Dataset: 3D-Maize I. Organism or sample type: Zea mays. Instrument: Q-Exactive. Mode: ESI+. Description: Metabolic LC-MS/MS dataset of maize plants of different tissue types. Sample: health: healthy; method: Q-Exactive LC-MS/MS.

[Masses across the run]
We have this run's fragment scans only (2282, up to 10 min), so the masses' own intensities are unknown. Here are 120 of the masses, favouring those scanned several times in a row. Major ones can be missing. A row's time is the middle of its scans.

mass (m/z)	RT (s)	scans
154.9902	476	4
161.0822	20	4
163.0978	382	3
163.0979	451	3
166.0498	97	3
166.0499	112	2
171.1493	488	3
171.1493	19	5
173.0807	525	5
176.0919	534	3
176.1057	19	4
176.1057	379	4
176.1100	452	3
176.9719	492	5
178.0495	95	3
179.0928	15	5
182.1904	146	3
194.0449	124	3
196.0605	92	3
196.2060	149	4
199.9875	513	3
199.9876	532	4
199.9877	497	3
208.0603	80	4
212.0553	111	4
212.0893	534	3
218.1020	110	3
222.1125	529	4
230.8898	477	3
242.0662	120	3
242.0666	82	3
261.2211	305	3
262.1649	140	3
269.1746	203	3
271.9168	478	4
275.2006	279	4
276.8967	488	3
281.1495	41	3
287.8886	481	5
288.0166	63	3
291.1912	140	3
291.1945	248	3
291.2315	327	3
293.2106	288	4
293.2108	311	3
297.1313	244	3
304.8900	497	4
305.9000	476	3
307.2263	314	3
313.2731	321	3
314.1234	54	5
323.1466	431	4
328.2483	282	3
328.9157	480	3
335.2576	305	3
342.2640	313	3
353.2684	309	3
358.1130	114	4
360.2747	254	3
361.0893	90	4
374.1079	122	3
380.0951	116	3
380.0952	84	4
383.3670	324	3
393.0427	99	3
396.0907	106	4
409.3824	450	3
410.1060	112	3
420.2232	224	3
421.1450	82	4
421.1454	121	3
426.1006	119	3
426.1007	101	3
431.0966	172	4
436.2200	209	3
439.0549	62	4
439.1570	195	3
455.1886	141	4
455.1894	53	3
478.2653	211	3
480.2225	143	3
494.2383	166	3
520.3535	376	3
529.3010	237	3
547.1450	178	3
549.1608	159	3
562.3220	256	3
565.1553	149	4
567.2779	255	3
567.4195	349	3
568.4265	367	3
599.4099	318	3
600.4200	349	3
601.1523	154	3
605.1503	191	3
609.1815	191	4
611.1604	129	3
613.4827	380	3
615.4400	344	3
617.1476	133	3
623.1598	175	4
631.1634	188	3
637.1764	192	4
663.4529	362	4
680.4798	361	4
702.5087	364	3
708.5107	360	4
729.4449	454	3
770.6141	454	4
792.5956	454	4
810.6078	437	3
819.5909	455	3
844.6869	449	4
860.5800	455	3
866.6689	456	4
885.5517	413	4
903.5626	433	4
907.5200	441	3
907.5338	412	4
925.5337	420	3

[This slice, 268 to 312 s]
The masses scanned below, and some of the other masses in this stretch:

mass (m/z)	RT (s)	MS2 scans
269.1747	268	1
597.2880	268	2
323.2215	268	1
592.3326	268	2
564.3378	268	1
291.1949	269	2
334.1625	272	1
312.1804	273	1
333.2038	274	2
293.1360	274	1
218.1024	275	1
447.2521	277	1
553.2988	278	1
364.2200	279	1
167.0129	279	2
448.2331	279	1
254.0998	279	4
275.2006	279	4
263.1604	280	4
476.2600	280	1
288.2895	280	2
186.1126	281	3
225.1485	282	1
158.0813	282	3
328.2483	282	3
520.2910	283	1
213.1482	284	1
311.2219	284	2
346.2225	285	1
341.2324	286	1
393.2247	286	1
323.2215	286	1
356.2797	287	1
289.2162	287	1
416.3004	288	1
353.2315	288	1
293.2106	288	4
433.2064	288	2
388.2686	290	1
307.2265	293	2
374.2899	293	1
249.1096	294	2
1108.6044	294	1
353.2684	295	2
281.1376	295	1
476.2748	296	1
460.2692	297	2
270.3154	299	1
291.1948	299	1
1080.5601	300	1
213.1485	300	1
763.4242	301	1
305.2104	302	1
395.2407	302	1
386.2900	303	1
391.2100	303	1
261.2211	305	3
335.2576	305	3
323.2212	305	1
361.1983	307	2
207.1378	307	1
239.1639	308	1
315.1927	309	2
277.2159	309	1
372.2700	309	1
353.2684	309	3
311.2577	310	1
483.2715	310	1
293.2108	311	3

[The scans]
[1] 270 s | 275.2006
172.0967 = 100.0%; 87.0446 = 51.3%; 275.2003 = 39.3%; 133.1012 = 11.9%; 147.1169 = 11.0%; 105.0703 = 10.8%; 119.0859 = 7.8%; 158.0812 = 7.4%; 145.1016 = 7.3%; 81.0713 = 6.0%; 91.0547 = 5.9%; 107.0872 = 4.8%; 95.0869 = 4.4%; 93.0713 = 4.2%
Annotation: The ion is C18H27O2+. Another ion of the same compound would help confirm this.

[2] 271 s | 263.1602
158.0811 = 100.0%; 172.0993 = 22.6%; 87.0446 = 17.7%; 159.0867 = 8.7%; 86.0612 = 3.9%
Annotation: Best ion formula, uncertain: C11H23N2O5+. This scan alone may not settle the call. Confidence 0.78.
Peaks: 87.0446: C4H7O2+ (loss of C7H16N2O3); 158.0811: C7H12NO3+ (loss of C4H11NO2); 172.0993: C11H12N2+•

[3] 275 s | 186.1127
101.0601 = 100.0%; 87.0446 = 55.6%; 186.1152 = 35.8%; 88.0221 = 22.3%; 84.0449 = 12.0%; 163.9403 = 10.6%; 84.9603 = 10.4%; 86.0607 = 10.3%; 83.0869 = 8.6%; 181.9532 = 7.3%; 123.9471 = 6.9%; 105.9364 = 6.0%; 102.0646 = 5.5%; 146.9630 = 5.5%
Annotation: Best ion formula, uncertain: C9H16NO3+. Confidence 0.78.
Peaks: 84.0449: C4H6NO+ (loss of C5H10O2); 86.0607: C4H8NO+ (loss of C5H8O2); 87.0446: C4H7O2+ (loss of C5H9NO); 101.0601: C5H9O2+ (loss of C4H7NO)

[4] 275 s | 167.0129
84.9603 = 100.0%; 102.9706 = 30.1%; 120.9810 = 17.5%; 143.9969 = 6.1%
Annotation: Reads as inorganic or metal-containing ion. Confidence 0.80.

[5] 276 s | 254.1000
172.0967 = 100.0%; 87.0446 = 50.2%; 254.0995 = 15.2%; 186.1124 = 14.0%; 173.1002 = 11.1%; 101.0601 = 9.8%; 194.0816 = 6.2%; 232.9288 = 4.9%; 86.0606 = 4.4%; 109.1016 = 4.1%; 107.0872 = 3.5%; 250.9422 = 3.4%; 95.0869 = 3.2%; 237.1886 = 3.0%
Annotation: [M+Na]+ of C10H17NO5; best candidate, uncertain: 2-[acetyl(2-acetyloxyethyl)amino]ethyl acetate, CC(=O)OCCN(CCOC(C)=O)C(C)=O. Confidence 0.63. Likely class: Carboxylic acids and derivatives.
Ranked candidates for C10H17NO5 [M+Na]+: 2-[acetyl(2-acetyloxyethyl)amino]ethyl acetate, CC(=O)OCCN(CCOC(C)=O)C(C)=O 0.63; other 0.37
Peaks: 86.0606: C4H8NO+ (loss of C6H9NaO4); 87.0446: C4H7O2+ (loss of C6H10NNaO3); 101.0601: C5H9O2+ (loss of C5H8NNaO3); 109.1016: C8H13+ (loss of C2H4NNaO5); 172.0967: C8H14NO3+ (loss of C2H3NaO2); 186.1124: C9H16NO3+ (loss of CHNaO2); 194.0816: C10H12NO3+; 254.0995: precursor

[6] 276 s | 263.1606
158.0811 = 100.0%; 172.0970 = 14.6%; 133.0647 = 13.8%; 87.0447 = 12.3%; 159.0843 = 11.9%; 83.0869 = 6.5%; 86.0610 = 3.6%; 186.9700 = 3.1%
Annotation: Best ion formula, uncertain: C11H23N2O5+. This scan alone may not settle the call. Confidence 0.76.
Peaks: 87.0447: C4H7O2+ (loss of C7H16N2O3); 133.0647: C9H9O+; 158.0811: C7H12NO3+ (loss of C4H11NO2); 172.0970: C8H14NO3+ (loss of C3H9NO2)

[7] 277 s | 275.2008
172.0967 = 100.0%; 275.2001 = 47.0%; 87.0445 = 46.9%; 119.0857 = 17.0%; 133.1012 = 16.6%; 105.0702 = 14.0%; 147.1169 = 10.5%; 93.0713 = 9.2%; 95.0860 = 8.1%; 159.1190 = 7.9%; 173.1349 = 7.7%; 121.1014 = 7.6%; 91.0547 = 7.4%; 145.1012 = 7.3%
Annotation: The ion is C18H27O2+. Confidence 1.00.
Peaks: 87.0445: C4H7O2+ (loss of C14H20); 91.0547: C7H7+ (loss of C11H20O2); 95.0860: C7H11+ (loss of C11H16O2); 105.0702: C8H9+ (loss of C10H18O2); 119.0857: C9H11+ (loss of C9H16O2); 133.1012: C10H13+ (loss of C8H14O2); 145.1012: C11H13+ (loss of C7H14O2); 147.1169: C11H15+ (loss of C7H12O2); 275.2001: precursor

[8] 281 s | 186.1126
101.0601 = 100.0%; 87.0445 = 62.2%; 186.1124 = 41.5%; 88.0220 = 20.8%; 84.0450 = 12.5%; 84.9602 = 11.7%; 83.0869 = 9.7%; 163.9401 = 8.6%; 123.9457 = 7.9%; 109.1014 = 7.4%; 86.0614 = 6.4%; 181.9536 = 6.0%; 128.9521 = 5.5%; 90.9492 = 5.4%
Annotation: Best ion formula, uncertain: C9H16NO3+. Confidence 0.78.
Peaks: 84.0450: C4H6NO+ (loss of C5H10O2); 87.0445: C4H7O2+ (loss of C5H9NO); 101.0601: C5H9O2+ (loss of C4H7NO); 109.1014: C8H13+ (loss of CH3NO3); 186.1124: precursor

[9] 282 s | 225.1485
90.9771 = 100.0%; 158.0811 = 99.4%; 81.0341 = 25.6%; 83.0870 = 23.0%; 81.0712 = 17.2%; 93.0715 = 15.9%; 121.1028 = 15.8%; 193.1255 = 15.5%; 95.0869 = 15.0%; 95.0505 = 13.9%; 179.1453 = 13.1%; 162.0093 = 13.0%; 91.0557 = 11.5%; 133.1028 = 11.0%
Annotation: Best ion formula, uncertain: C13H21O3+. This spectrum alone may not be enough to confirm it. Much of the strong signal is not assigned to this ion.

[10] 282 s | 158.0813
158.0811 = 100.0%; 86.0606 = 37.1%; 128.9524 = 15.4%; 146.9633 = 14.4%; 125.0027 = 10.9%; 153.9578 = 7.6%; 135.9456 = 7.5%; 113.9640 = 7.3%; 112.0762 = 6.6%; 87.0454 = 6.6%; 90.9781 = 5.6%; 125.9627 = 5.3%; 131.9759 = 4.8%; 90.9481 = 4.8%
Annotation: The ion is C7H12NO3+. Another ion of the same compound would help confirm this.

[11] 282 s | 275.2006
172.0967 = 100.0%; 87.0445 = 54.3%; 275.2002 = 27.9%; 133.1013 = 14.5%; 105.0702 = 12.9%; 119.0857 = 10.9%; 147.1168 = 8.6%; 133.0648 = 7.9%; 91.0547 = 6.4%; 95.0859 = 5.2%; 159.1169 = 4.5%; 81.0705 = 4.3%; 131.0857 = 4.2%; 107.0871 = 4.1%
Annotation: The ion is C18H27O2+. Possibly formed in the source.

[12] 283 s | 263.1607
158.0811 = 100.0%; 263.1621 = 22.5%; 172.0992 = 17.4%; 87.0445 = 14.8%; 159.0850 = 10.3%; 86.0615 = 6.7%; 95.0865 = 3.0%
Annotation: Best ion formula, uncertain: C11H23N2O5+. This scan alone may not settle the call. Confidence 0.78.
Peaks: 87.0445: C4H7O2+ (loss of C7H16N2O3); 158.0811: C7H12NO3+ (loss of C4H11NO2); 172.0992: C11H12N2+•; 263.1621: precursor

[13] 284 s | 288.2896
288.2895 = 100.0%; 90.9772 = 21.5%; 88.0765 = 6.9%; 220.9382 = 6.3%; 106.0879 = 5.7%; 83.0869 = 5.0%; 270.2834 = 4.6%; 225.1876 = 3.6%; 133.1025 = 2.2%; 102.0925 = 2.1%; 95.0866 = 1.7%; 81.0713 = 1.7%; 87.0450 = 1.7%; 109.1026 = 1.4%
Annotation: The ion is C17H38NO2+.

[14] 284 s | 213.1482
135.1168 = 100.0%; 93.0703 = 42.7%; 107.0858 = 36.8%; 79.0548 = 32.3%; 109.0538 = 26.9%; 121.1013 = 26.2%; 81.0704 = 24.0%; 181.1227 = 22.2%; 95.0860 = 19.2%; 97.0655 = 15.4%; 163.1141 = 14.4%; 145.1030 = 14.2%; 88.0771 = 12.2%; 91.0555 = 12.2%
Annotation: Losses from the precursor: CH4O to 181.1227. Low-mass fragments fit 135.1168 C10H15+, 107.0858 C8H11+, 97.0655 C6H9O+, 95.0860 C7H11+, 93.0703 C7H9+, 81.0704 C6H9+, 79.0548 C6H7+.

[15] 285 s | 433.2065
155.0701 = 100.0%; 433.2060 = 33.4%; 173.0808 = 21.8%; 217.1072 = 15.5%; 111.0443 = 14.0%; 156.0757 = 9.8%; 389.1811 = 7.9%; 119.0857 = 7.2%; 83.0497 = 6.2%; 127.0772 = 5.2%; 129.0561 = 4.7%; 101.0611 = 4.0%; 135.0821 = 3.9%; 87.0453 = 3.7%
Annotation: [M+H]+ of C20H32O10; best candidate, uncertain: 1,4,7,14,17,20-hexaoxacyclohexacosane-8,13,21,26-tetrone, O=C1CCCCC(=O)OCCOCCOC(=O)CCCCC(=O)OCCOCCO1. Confidence 0.66.
Ranked candidates for C20H32O10 [M+H]+: 1,4,7,14,17,20-hexaoxacyclohexacosane-8,13,21,26-tetrone, O=C1CCCCC(=O)OCCOCCOC(=O)CCCCC(=O)OCCOCCO1 0.66; other 0.34
Peaks: 83.0497: C5H7O+; 111.0443: C6H7O2+; 119.0857: C9H11+; 155.0701: C8H11O3+; 173.0808: C8H13O4+; 217.1072: C10H17O5+; 389.1811: C18H29O9+ (loss of C2H4O); 433.2060: precursor

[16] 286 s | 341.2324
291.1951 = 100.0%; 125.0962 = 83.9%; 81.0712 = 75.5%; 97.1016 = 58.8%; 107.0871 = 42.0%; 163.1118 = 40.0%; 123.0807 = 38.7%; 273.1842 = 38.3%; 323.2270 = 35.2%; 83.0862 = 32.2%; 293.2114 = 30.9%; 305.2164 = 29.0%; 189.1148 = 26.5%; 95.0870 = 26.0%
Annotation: Ion C19H33O5+, likely [M+H]+ of C19H32O5; structure open. Confidence 0.81.
Peaks: 83.0862: C6H11+; 97.1016: C7H13+; 123.0807: C8H11O+; 125.0962: C8H13O+; 163.1118: C11H15O+ (loss of C8H18O4); 273.1842: C18H25O2+; 291.1951: C18H27O3+; 293.2114: C18H29O3+ (loss of CH4O2)

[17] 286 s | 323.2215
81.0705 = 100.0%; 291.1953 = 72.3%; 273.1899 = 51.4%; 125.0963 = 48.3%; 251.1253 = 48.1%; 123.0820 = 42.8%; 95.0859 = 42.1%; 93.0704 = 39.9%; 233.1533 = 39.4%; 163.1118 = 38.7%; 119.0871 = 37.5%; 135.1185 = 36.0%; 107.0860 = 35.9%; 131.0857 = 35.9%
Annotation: Elutes with scan 16, and together they fit one molecule, C19H32O5, as [M+H]+ there and [M+H-H2O]+ here. Going by this scan only: Tentatively the lipid FA 18:4;O2 methyl ester (C19H30O4, [M+H]+).

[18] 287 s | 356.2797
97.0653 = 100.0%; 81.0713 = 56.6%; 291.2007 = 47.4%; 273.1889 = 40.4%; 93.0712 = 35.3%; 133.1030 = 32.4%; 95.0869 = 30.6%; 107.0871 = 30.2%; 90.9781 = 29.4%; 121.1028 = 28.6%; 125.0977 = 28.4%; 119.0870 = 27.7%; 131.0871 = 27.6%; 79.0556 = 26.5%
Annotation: The ion is C20H38NO4+. This scan alone may not settle the call.

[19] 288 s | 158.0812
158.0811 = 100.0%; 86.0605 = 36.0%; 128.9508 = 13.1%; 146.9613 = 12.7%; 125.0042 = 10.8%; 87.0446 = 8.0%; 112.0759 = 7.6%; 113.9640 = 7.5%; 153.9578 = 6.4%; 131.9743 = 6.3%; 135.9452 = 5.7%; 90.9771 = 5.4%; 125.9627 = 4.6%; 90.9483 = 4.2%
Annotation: Reads as inorganic or metal-containing ion. This scan alone may not settle the call. Confidence 0.78.

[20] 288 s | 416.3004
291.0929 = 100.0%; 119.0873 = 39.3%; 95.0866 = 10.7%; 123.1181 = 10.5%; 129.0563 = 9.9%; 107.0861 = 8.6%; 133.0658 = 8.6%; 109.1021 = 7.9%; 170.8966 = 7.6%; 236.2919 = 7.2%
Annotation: Best ion formula, uncertain: C22H42NO6+. This spectrum alone may not be enough to confirm it. Much of the strong signal is not assigned to this ion.

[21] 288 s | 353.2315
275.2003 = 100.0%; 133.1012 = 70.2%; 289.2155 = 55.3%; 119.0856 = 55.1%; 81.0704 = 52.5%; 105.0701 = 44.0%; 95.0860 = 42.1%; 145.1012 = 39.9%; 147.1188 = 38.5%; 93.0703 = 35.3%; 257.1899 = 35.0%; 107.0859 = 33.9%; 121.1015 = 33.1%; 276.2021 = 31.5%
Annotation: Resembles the [M+H-H2O]+ spectrum of FA 18:2;O3 (m/z 311.2217); the precursor differs by +C2H2O. Ion formula C20H33O5+. The link is tentative.
Peaks: 81.0704: C6H9+; 93.0703: C7H9+; 95.0860: C7H11+; 105.0701: C8H9+; 107.0859: C8H11+; 119.0856: C9H11+; 133.1012: C10H13+; 145.1012: C11H13+; 257.1899: C18H25O+; 275.2003: C18H27O2+ (loss of C2H6O3)

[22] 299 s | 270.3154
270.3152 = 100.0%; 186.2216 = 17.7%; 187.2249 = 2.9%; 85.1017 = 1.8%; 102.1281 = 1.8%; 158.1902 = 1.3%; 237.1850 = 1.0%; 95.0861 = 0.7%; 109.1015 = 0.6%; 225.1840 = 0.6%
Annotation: The ion is C18H40N+. Confidence 1.00.
Peaks: 85.1017: C6H13+ (loss of C12H27N); 102.1281: C6H16N+ (loss of C12H24); 158.1902: C10H24N+ (loss of C8H16); 186.2216: C12H28N+ (loss of C6H12); 270.3152: precursor

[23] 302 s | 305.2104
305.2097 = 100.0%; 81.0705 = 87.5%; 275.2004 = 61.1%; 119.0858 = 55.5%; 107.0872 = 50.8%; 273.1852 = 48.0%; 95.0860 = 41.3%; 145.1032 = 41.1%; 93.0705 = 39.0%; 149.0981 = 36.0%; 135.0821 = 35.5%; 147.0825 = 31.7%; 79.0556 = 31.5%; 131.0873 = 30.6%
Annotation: Losses from the precursor: CH2O to 275.2004, CH4O to 273.1852. Low-mass fragments fit 119.0858 C9H11+, 95.0860 C7H11+, 93.0705 C7H9+, 81.0705 C6H9+. Ranked ion formulas (unconfirmed): C19H29O3+ 0.27.

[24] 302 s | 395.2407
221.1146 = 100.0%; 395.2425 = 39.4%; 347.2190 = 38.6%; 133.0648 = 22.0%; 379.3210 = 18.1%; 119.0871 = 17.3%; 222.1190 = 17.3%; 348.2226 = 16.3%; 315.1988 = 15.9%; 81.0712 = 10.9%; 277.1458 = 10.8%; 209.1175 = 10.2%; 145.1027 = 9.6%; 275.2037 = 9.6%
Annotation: Best ion formula, uncertain: C20H36NaO6+. Another ion of the same compound would help confirm this. Confidence 0.60.
Peaks: 133.0648: C9H9O+; 209.1175: C12H17O3+; 221.1146: C11H18NaO3+ (loss of C9H18O3); 347.2190: C19H32NaO4+ (loss of CH4O2); 395.2425: precursor

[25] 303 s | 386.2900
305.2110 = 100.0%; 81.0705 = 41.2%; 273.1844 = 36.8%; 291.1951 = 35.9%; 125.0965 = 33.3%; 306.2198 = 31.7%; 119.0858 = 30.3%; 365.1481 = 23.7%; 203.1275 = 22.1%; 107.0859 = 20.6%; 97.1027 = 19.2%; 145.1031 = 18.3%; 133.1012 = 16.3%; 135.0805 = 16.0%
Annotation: Ion C21H40NO5+, likely [M+NH4]+ of C21H36O5; structure open. Confidence 0.92. Likely class: Fatty Acyls. This scan alone may not settle the call.
Peaks: 81.0705: C6H9+; 107.0859: C8H11+; 119.0858: C9H11+; 125.0965: C8H13O+; 133.1012: C10H13+; 135.0805: C9H11O+; 203.1275: C10H19O4+ (loss of C11H21NO); 273.1844: C18H25O2+; 291.1951: C18H27O3+; 305.2110: C19H29O3+; 306.2198: C19H30O3+•

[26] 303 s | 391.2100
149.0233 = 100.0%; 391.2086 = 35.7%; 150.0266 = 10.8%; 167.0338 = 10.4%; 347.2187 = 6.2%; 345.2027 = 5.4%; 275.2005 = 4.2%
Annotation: Best ion formula, uncertain: C20H32NaO6+. Confidence 0.67.
Peaks: 149.0233: C8H5O3+; 167.0338: C8H7O4+; 275.2005: C18H27O2+ (loss of C2H5NaO4); 347.2187: C19H32NaO4+ (loss of CO2); 391.2086: precursor

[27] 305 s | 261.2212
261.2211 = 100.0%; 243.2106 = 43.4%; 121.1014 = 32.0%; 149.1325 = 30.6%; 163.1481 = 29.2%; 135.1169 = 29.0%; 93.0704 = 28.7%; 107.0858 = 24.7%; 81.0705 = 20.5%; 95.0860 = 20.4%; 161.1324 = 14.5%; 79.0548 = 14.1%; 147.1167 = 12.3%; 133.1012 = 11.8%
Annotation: The ion is C18H29O+. Confidence 1.00.
Peaks: 79.0548: C6H7+ (loss of C12H22O); 81.0705: C6H9+ (loss of C12H20O); 93.0704: C7H9+ (loss of C11H20O); 95.0860: C7H11+ (loss of C11H18O); 107.0858: C8H11+ (loss of C10H18O); 133.1012: C10H13+ (loss of C8H16O); 135.1169: C10H15+ (loss of C8H14O); 147.1167: C11H15+ (loss of C7H14O); 149.1325: C11H17+ (loss of C7H12O); 161.1324: C12H17+ (loss of C6H12O); 163.1481: C12H19+ (loss of C6H10O); 243.2106: C18H27+ (loss of H2O); 261.2211: precursor

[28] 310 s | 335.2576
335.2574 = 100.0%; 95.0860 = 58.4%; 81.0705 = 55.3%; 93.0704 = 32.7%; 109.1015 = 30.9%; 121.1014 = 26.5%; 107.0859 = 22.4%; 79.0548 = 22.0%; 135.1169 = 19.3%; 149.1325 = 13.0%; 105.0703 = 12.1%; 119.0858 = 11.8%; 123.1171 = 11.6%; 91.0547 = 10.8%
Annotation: The ion is C21H35O3+. Confidence 1.00.
Peaks: 79.0548: C6H7+; 81.0705: C6H9+; 91.0547: C7H7+; 93.0704: C7H9+; 95.0860: C7H11+; 105.0703: C8H9+; 107.0859: C8H11+; 109.1015: C8H13+; 119.0858: C9H11+; 123.1171: C9H15+; 135.1169: C10H15+; 149.1325: C11H17+ (loss of C10H18O3); 335.2574: precursor

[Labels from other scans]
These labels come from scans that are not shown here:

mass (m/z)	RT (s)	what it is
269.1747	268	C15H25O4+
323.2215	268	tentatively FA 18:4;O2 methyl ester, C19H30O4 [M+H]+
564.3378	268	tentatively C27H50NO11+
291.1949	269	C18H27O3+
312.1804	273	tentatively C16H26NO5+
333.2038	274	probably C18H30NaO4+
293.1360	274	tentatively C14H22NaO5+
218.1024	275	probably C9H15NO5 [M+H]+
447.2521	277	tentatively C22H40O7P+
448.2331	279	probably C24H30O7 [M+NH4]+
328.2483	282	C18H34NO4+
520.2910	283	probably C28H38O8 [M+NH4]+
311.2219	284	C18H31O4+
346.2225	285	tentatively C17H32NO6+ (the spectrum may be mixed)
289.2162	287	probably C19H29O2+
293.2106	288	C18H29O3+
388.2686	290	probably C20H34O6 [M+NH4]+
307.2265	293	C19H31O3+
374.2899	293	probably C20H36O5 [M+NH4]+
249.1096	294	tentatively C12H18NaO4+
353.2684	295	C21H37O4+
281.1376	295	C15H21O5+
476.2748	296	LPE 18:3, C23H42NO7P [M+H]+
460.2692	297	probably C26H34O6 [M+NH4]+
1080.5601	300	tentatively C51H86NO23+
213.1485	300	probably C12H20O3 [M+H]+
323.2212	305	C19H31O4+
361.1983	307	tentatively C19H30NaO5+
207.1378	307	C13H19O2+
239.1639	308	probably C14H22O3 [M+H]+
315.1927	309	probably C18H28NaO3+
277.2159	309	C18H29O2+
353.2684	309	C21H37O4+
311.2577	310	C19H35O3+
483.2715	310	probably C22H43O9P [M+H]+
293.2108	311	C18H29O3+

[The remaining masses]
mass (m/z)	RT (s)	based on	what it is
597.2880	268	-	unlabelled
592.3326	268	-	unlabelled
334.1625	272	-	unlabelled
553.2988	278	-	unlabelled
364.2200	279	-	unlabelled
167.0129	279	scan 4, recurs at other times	probably an inorganic or metal-containing ion (perhaps background, or a peak's tail)
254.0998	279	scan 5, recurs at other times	tentatively 2-[acetyl(2-acetyloxyethyl)amino]ethyl acetate, C10H17NO5 [M+Na]+, usually a lab contaminant (perhaps background, or a peak's tail)
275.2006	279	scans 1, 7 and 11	probably C18H27O2+
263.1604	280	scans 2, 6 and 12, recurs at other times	tentatively C11H23N2O5+ (perhaps background, or a peak's tail)
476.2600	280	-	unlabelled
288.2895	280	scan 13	probably C17H38NO2+
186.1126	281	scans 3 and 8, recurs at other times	tentatively C9H16NO3+ (perhaps background, or a peak's tail)
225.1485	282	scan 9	tentatively C13H21O3+ (the spectrum may be mixed)
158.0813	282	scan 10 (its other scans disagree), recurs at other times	probably C7H12NO3+ (perhaps background, or a peak's tail)
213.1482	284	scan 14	unlabelled
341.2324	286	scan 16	probably C19H32O5 [M+H]+
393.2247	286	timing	probably [M+Na]+ of the molecule that gives 388.2686 (C20H34O6)
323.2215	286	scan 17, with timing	tentatively FA 18:4;O2 methyl ester, C19H30O4 [M+H]+, though it may just be [M+H-H2O]+ of the molecule that gives 341.2324 (C19H32O5)
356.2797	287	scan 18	probably C20H38NO4+
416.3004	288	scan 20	tentatively C22H42NO6+ (the spectrum may be mixed)
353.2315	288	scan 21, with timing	probably [M+H-H2O]+ of the molecule that gives 388.2686 (C20H34O6)
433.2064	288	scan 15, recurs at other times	tentatively 1,4,7,14,17,20-hexaoxacyclohexacosane-8,13,21,26-tetrone, C20H32O10 [M+H]+, usually a lab contaminant (perhaps background, or a peak's tail)
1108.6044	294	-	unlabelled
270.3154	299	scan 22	C18H40N+
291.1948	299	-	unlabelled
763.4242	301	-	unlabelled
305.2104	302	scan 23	unlabelled
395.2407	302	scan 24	tentatively C20H36NaO6+
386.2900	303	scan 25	probably C21H36O5 [M+NH4]+
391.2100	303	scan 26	tentatively C20H32NaO6+
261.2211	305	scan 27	C18H29O+
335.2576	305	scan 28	C21H35O3+
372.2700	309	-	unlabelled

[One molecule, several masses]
- At 290 s, 3 masses probably come from one molecule, C20H34O6: 388.2686 [M+NH4]+, 393.2247 [M+Na]+ and 353.2315 [M+H-H2O]+.